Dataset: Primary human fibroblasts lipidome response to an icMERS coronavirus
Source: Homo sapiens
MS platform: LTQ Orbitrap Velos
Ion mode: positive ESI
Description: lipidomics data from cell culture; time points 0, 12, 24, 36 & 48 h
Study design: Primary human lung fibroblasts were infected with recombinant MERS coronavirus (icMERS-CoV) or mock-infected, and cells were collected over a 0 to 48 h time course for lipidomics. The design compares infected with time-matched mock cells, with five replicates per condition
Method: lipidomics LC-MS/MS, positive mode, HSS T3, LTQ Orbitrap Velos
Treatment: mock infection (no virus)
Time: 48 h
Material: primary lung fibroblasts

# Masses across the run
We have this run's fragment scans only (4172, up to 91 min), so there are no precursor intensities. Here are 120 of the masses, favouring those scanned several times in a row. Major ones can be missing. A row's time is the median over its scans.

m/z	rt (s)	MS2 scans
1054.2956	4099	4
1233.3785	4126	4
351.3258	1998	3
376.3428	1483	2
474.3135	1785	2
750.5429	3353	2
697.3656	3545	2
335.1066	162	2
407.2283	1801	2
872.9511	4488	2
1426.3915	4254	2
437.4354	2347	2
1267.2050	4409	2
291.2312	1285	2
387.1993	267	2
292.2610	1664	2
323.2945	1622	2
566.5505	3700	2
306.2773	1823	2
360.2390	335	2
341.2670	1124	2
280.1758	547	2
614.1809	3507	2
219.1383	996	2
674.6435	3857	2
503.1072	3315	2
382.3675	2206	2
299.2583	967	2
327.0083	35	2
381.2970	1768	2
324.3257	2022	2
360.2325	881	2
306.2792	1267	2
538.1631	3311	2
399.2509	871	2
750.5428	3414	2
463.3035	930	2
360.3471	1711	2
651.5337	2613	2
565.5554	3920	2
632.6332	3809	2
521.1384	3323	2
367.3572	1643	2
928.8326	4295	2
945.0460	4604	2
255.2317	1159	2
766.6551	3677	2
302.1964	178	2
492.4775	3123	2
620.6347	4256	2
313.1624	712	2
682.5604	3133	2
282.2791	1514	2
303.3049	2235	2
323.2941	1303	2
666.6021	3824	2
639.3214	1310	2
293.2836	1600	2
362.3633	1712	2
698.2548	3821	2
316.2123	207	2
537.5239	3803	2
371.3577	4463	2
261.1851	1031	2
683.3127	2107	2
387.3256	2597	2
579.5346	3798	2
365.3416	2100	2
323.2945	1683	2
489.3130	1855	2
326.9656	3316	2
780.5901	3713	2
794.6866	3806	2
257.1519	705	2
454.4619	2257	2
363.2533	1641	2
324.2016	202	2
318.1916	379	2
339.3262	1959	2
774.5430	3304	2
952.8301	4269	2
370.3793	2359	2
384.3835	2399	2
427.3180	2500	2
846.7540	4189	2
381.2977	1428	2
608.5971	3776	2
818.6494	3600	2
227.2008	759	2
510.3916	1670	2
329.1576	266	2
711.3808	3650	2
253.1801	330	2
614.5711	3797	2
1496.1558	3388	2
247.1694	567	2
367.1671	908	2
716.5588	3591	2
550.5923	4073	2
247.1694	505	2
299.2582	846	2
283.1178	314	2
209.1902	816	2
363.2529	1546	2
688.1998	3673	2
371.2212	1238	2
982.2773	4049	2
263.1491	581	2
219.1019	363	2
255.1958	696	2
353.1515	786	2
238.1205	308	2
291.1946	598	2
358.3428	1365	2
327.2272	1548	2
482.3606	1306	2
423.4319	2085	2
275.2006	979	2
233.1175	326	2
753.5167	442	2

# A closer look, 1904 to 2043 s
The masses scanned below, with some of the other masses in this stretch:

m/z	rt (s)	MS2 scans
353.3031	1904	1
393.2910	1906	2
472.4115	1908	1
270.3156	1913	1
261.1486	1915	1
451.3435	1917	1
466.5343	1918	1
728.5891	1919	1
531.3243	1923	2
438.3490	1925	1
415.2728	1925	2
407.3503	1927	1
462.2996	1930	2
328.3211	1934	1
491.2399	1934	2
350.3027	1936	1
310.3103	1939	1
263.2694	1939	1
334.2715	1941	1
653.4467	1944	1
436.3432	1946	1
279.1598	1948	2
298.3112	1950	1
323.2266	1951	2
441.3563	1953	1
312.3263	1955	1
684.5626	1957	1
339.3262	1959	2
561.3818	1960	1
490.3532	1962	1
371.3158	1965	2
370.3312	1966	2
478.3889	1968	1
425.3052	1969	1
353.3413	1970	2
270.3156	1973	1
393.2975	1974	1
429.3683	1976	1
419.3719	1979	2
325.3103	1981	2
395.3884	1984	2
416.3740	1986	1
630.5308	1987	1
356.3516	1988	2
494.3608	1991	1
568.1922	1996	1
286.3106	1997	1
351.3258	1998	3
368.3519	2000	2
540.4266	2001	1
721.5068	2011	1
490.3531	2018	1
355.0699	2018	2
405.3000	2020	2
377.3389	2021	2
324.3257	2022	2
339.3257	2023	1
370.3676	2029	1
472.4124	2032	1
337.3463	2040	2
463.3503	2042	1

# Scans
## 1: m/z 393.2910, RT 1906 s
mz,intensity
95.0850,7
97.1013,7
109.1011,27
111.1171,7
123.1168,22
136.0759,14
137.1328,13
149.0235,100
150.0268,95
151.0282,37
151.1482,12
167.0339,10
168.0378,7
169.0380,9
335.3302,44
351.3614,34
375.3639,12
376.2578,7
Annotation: Fragments with one fitting formula: 151.1482 C11H19+, 137.1328 C10H17+, 136.0759 C8H10NO+, 123.1168 C9H15+, 111.1171 C8H15+, 109.1011 C8H13+, 97.1013 C7H13+, 95.0850 C7H11+.

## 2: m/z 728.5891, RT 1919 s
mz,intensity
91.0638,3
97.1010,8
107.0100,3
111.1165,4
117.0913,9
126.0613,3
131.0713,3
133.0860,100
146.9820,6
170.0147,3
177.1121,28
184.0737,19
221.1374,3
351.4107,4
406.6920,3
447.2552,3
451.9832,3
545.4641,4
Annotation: [M+NH4]+ of C38H78O11; a weak lead is CCCCCCCCCCCCCCCCCCOCCOCCOCCOCCOCCOCCOCCOCCOCCOCCO or something close to it.
Annotated peaks: 117.0913 C6H13O2+ | 97.1010 C7H13+

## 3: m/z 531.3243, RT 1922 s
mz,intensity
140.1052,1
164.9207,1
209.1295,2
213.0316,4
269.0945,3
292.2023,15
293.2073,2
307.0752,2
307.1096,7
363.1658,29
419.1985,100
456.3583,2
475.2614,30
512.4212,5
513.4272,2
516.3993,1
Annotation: Best ion formula, uncertain: C31H48O5P+.
Annotated peaks: 475.2614 C27H40O5P+ | 419.1985 C23H32O5P+ | 307.1096 C16H20O4P+ | 213.0316 C9H10O4P+

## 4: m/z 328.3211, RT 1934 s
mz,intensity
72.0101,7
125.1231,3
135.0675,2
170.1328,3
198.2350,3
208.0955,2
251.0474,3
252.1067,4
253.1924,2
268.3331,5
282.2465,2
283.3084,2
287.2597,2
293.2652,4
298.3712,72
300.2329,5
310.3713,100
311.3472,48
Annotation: Best ion formula, uncertain: C20H42NO2+. Much of the strong signal is not assigned to this ion.

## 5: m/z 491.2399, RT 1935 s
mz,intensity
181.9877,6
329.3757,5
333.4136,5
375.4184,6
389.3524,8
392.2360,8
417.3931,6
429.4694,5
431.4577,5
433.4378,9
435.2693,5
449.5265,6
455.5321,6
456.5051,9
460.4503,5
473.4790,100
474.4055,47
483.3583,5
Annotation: Best ion formula, uncertain: C28H36NaO6+. Much of the strong signal is not assigned to this ion.

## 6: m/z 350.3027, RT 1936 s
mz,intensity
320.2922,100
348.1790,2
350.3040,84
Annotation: Best ion formula, uncertain: C20H41NNaO2+. This scan alone may not settle the call.
Annotated peaks: 350.3040 C20H41NNaO2+ precursor | 320.2922 C19H39NNaO+
Possible structures for C20H41NO2 [M+Na]+ (probability): NAE 18:0, CCCCCCCCCCCCCCCCCC(=O)NCCO 22% | none of these 78%

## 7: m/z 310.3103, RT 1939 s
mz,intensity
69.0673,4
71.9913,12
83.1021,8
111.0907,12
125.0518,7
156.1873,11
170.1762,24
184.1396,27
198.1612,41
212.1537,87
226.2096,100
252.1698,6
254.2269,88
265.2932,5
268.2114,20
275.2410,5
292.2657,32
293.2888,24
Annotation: Best ion formula, uncertain: C20H40NO+. Much of the strong signal is not assigned to this ion.

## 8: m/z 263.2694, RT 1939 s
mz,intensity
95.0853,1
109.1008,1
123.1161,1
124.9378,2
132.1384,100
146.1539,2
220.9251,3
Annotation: Best ion formula, uncertain: C14H35N2O2+. This scan alone may not settle the call.
Annotated peaks: 132.1384 C7H18NO+

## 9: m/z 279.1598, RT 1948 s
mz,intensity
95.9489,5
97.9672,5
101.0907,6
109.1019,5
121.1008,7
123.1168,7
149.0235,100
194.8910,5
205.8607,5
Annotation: [M+H]+ of C16H22O4; a weak lead is Dibutyl phthalate, CCCCOC(=O)c1ccccc1C(=O)OCCCC or something close to it. Class: Benzene and substituted derivatives.
Annotated peaks: 149.0235 C8H5O3+ | 123.1168 C9H15+ | 121.1008 C9H13+ | 109.1019 C8H13+

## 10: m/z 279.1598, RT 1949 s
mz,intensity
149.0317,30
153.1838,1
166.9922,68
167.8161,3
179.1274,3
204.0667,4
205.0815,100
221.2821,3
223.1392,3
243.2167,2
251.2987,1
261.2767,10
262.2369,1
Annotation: Ion formula C16H23O4+; adduct and structure open. This scan alone may not settle the call. Much of the strong signal is not assigned to this ion.

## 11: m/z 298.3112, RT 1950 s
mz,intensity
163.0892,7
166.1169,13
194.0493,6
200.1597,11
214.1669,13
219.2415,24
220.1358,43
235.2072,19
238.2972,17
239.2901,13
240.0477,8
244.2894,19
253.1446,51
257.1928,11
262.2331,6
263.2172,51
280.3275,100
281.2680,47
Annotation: Best ion formula, uncertain: C19H40NO+. This scan alone may not settle the call. Much of the strong signal is not assigned to this ion.

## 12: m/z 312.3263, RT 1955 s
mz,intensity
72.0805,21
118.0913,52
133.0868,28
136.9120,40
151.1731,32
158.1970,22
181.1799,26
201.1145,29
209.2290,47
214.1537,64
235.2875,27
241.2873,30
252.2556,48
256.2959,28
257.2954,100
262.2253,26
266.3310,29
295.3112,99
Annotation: Fragments with one fitting formula: 72.0805 C4H10N+.

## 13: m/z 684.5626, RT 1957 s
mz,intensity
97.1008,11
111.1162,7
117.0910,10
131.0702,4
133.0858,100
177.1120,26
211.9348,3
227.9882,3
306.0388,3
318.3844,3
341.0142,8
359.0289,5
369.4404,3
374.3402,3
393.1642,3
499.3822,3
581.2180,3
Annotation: [M+NH4]+ of C36H74O10; a weak lead is CCCCCCCCCCCCCCCCCCOCCOCCOCCOCCOCCOCCOCCOCCOCCO or something close to it. Class: Organooxygen compounds.
Annotated peaks: 131.0702 C6H11O3+ | 117.0910 C6H13O2+ | 111.1162 C8H15+ | 97.1008 C7H13+

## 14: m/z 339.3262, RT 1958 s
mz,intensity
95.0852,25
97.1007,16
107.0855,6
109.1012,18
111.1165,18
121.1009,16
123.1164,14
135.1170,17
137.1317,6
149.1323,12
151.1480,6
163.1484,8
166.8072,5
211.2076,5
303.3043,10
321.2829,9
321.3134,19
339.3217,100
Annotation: Neutral losses: 2 H2O to 303.3043. Fragments with one fitting formula: 151.1480 C11H19+, 137.1317 C10H17+, 135.1170 C10H15+, 123.1164 C9H15+, 121.1009 C9H13+, 111.1165 C8H15+, 109.1012 C8H13+, 107.0855 C8H11+, 97.1007 C7H13+, 95.0852 C7H11+.

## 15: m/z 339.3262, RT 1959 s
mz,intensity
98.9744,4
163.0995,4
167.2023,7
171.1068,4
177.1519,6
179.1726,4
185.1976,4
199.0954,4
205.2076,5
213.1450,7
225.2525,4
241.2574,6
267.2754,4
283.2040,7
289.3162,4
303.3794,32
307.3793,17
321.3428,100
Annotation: Ion formula C22H43O2+; adduct and structure open. This scan alone may not settle the call. Much of the strong signal is not assigned to this ion.

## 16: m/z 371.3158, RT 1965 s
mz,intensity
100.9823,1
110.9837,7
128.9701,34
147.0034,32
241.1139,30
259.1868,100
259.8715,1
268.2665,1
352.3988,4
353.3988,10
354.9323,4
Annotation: Ion formula C22H43O4+; adduct and structure open. This scan alone may not settle the call. Much of the strong signal is not assigned to this ion.

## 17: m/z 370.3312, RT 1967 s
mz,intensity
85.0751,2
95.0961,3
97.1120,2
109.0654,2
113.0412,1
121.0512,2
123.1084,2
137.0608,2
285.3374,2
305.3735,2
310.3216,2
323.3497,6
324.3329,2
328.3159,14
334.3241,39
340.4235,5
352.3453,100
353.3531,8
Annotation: Best ion formula, uncertain: C22H44NO3+. Much of the strong signal is not assigned to this ion.

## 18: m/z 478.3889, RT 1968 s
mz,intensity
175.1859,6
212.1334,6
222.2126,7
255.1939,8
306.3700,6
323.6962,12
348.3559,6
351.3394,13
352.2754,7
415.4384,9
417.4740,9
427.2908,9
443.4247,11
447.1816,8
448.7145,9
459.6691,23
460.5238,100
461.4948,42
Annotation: Best ion formula, uncertain: C29H52NO4+. This scan alone may not settle the call. Much of the strong signal is not assigned to this ion.

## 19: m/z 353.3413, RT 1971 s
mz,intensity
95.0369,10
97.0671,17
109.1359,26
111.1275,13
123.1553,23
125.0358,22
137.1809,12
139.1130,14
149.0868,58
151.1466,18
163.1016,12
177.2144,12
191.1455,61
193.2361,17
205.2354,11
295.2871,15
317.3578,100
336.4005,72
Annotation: Ion formula C23H45O2+; adduct and structure open. This scan alone may not settle the call. Much of the strong signal is not assigned to this ion.

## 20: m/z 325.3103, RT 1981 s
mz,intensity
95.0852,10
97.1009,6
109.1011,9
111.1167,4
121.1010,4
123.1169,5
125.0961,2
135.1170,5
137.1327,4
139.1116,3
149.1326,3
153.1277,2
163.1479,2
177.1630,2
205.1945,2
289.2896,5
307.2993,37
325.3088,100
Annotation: C21H41O2+; most likely C21H40O2 as [M+H]+. No structure assigned. Class: Fatty Acyls.
Annotated peaks: 325.3088 C21H41O2+ precursor | 307.2993 C21H39O+ | 289.2896 C21H37+ | 177.1630 C13H21+ | 163.1479 C12H19+ | 153.1277 C10H17O+ | 149.1326 C11H17+ | 139.1116 C9H15O+ | 137.1327 C10H17+ | 135.1170 C10H15+ | 125.0961 C8H13O+ | 123.1169 C9H15+ | 121.1010 C9H13+ | 111.1167 C8H15+ | 109.1011 C8H13+ | 97.1009 C7H13+ | 95.0852 C7H11+

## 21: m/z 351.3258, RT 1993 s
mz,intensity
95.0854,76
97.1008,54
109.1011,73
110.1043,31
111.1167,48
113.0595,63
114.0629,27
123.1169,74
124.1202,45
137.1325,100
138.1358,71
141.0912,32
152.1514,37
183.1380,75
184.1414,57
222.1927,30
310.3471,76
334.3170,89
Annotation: Ion formula C23H43O2+; adduct and structure open. This scan alone may not settle the call.

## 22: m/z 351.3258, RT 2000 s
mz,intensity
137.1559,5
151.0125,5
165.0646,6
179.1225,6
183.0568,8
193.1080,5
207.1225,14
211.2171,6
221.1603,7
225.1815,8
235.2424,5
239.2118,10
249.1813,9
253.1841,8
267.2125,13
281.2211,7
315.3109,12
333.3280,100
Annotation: Ion formula C23H43O2+; adduct and structure open. This scan alone may not settle the call. Much of the strong signal is not assigned to this ion.

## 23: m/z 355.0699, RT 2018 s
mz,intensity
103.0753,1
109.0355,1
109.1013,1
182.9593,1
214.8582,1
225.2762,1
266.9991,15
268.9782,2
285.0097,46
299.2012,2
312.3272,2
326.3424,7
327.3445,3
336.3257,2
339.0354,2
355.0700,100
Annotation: Likely siloxane background ion.

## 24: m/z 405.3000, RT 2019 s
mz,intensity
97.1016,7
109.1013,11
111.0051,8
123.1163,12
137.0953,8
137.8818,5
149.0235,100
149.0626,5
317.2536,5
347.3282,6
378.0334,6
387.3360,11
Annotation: Best ion formula, uncertain: C25H41O4+. This scan alone may not settle the call.
Annotated peaks: 149.0235 C8H5O3+ | 137.0953 C9H13O+ | 123.1163 C9H15+ | 109.1013 C8H13+ | 97.1016 C7H13+

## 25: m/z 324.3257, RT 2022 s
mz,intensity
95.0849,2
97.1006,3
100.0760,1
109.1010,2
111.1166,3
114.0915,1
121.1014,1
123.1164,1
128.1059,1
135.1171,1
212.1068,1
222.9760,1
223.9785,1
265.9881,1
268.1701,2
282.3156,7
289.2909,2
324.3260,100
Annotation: Likely the lipid FA 21:1 amide (C21H41NO, [M+H]+).
Annotated peaks: 324.3260 C21H42NO+ precursor | 282.3156 C19H40N+ | 135.1171 C10H15+ | 123.1164 C9H15+ | 121.1014 C9H13+ | 114.0915 C6H12NO+ | 111.1166 C8H15+ | 109.1010 C8H13+ | 100.0760 C5H10NO+ | 97.1006 C7H13+ | 95.0849 C7H11+

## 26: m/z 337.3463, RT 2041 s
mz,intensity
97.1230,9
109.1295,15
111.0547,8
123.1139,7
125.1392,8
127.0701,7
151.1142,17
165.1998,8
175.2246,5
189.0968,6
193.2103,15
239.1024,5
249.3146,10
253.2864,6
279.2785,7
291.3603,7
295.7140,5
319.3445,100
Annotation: Ion formula C23H45O+; adduct and structure open. This scan alone may not settle the call. Much of the strong signal is not assigned to this ion.

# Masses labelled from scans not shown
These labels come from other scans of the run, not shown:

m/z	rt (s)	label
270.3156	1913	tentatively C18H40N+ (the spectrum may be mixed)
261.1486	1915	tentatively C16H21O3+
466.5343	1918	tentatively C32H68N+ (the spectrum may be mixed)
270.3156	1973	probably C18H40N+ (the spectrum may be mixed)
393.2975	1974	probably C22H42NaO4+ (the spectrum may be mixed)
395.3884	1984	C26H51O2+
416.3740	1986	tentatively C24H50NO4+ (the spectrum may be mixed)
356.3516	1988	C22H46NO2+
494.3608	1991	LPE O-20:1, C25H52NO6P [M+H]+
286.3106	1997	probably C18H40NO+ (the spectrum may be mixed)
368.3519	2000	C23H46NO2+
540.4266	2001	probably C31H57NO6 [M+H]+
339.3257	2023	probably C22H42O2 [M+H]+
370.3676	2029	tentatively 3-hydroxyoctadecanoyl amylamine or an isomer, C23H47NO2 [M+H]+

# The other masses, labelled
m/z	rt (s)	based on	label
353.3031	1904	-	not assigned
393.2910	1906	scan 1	not assigned
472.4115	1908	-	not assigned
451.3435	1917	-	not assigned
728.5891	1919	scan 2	tentatively CCCCCCCCCCCCCCCCCCOCCOCCOCCOCCOCCOCCOCCOCCOCCOCCO or an isomer, C38H78O11 [M+NH4]+, usually a lab contaminant
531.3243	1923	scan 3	tentatively C31H48O5P+
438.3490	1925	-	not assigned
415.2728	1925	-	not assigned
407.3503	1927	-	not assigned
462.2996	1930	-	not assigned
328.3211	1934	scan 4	tentatively C20H42NO2+ (the spectrum may be mixed)
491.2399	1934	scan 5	tentatively C28H36NaO6+ (the spectrum may be mixed)
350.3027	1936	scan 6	tentatively C20H41NNaO2+
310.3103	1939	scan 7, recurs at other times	tentatively C20H40NO+ (the spectrum may be mixed) (perhaps background, or a peak's tail)
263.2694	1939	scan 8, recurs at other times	tentatively C14H35N2O2+ (perhaps background, or a peak's tail)
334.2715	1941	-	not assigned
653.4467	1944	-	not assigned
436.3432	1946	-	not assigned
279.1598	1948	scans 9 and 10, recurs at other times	tentatively Dibutyl phthalate or an isomer, C16H22O4 [M+H]+, usually a lab contaminant (perhaps background, or a peak's tail)
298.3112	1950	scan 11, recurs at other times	tentatively C19H40NO+ (the spectrum may be mixed) (perhaps background, or a peak's tail)
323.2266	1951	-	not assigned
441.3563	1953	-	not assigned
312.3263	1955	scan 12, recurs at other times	not assigned (perhaps background, or a peak's tail)
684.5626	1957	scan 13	tentatively CCCCCCCCCCCCCCCCCCOCCOCCOCCOCCOCCOCCOCCOCCOCCO or an isomer, C36H74O10 [M+NH4]+, usually a lab contaminant
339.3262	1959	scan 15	probably C22H43O2+ (the spectrum may be mixed)
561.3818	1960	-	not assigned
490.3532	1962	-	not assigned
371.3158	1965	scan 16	probably C22H43O4+ (the spectrum may be mixed)
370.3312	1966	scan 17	tentatively C22H44NO3+ (the spectrum may be mixed)
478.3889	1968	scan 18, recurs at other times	tentatively C29H52NO4+ (the spectrum may be mixed) (perhaps background, or a peak's tail)
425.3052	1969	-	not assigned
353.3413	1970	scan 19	probably C23H45O2+ (the spectrum may be mixed)
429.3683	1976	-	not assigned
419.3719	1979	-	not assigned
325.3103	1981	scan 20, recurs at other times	probably C21H40O2 [M+H]+ (perhaps background, or a peak's tail)
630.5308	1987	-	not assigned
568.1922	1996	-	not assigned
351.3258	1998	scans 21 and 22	probably C23H43O2+
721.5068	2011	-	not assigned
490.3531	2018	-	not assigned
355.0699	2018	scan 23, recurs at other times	probably a siloxane background ion (perhaps background, or a peak's tail)
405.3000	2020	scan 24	tentatively C25H41O4+
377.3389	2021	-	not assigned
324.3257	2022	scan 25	likely FA 21:1 amide, C21H41NO [M+H]+
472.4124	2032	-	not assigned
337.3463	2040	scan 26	probably C23H45O+ (the spectrum may be mixed)
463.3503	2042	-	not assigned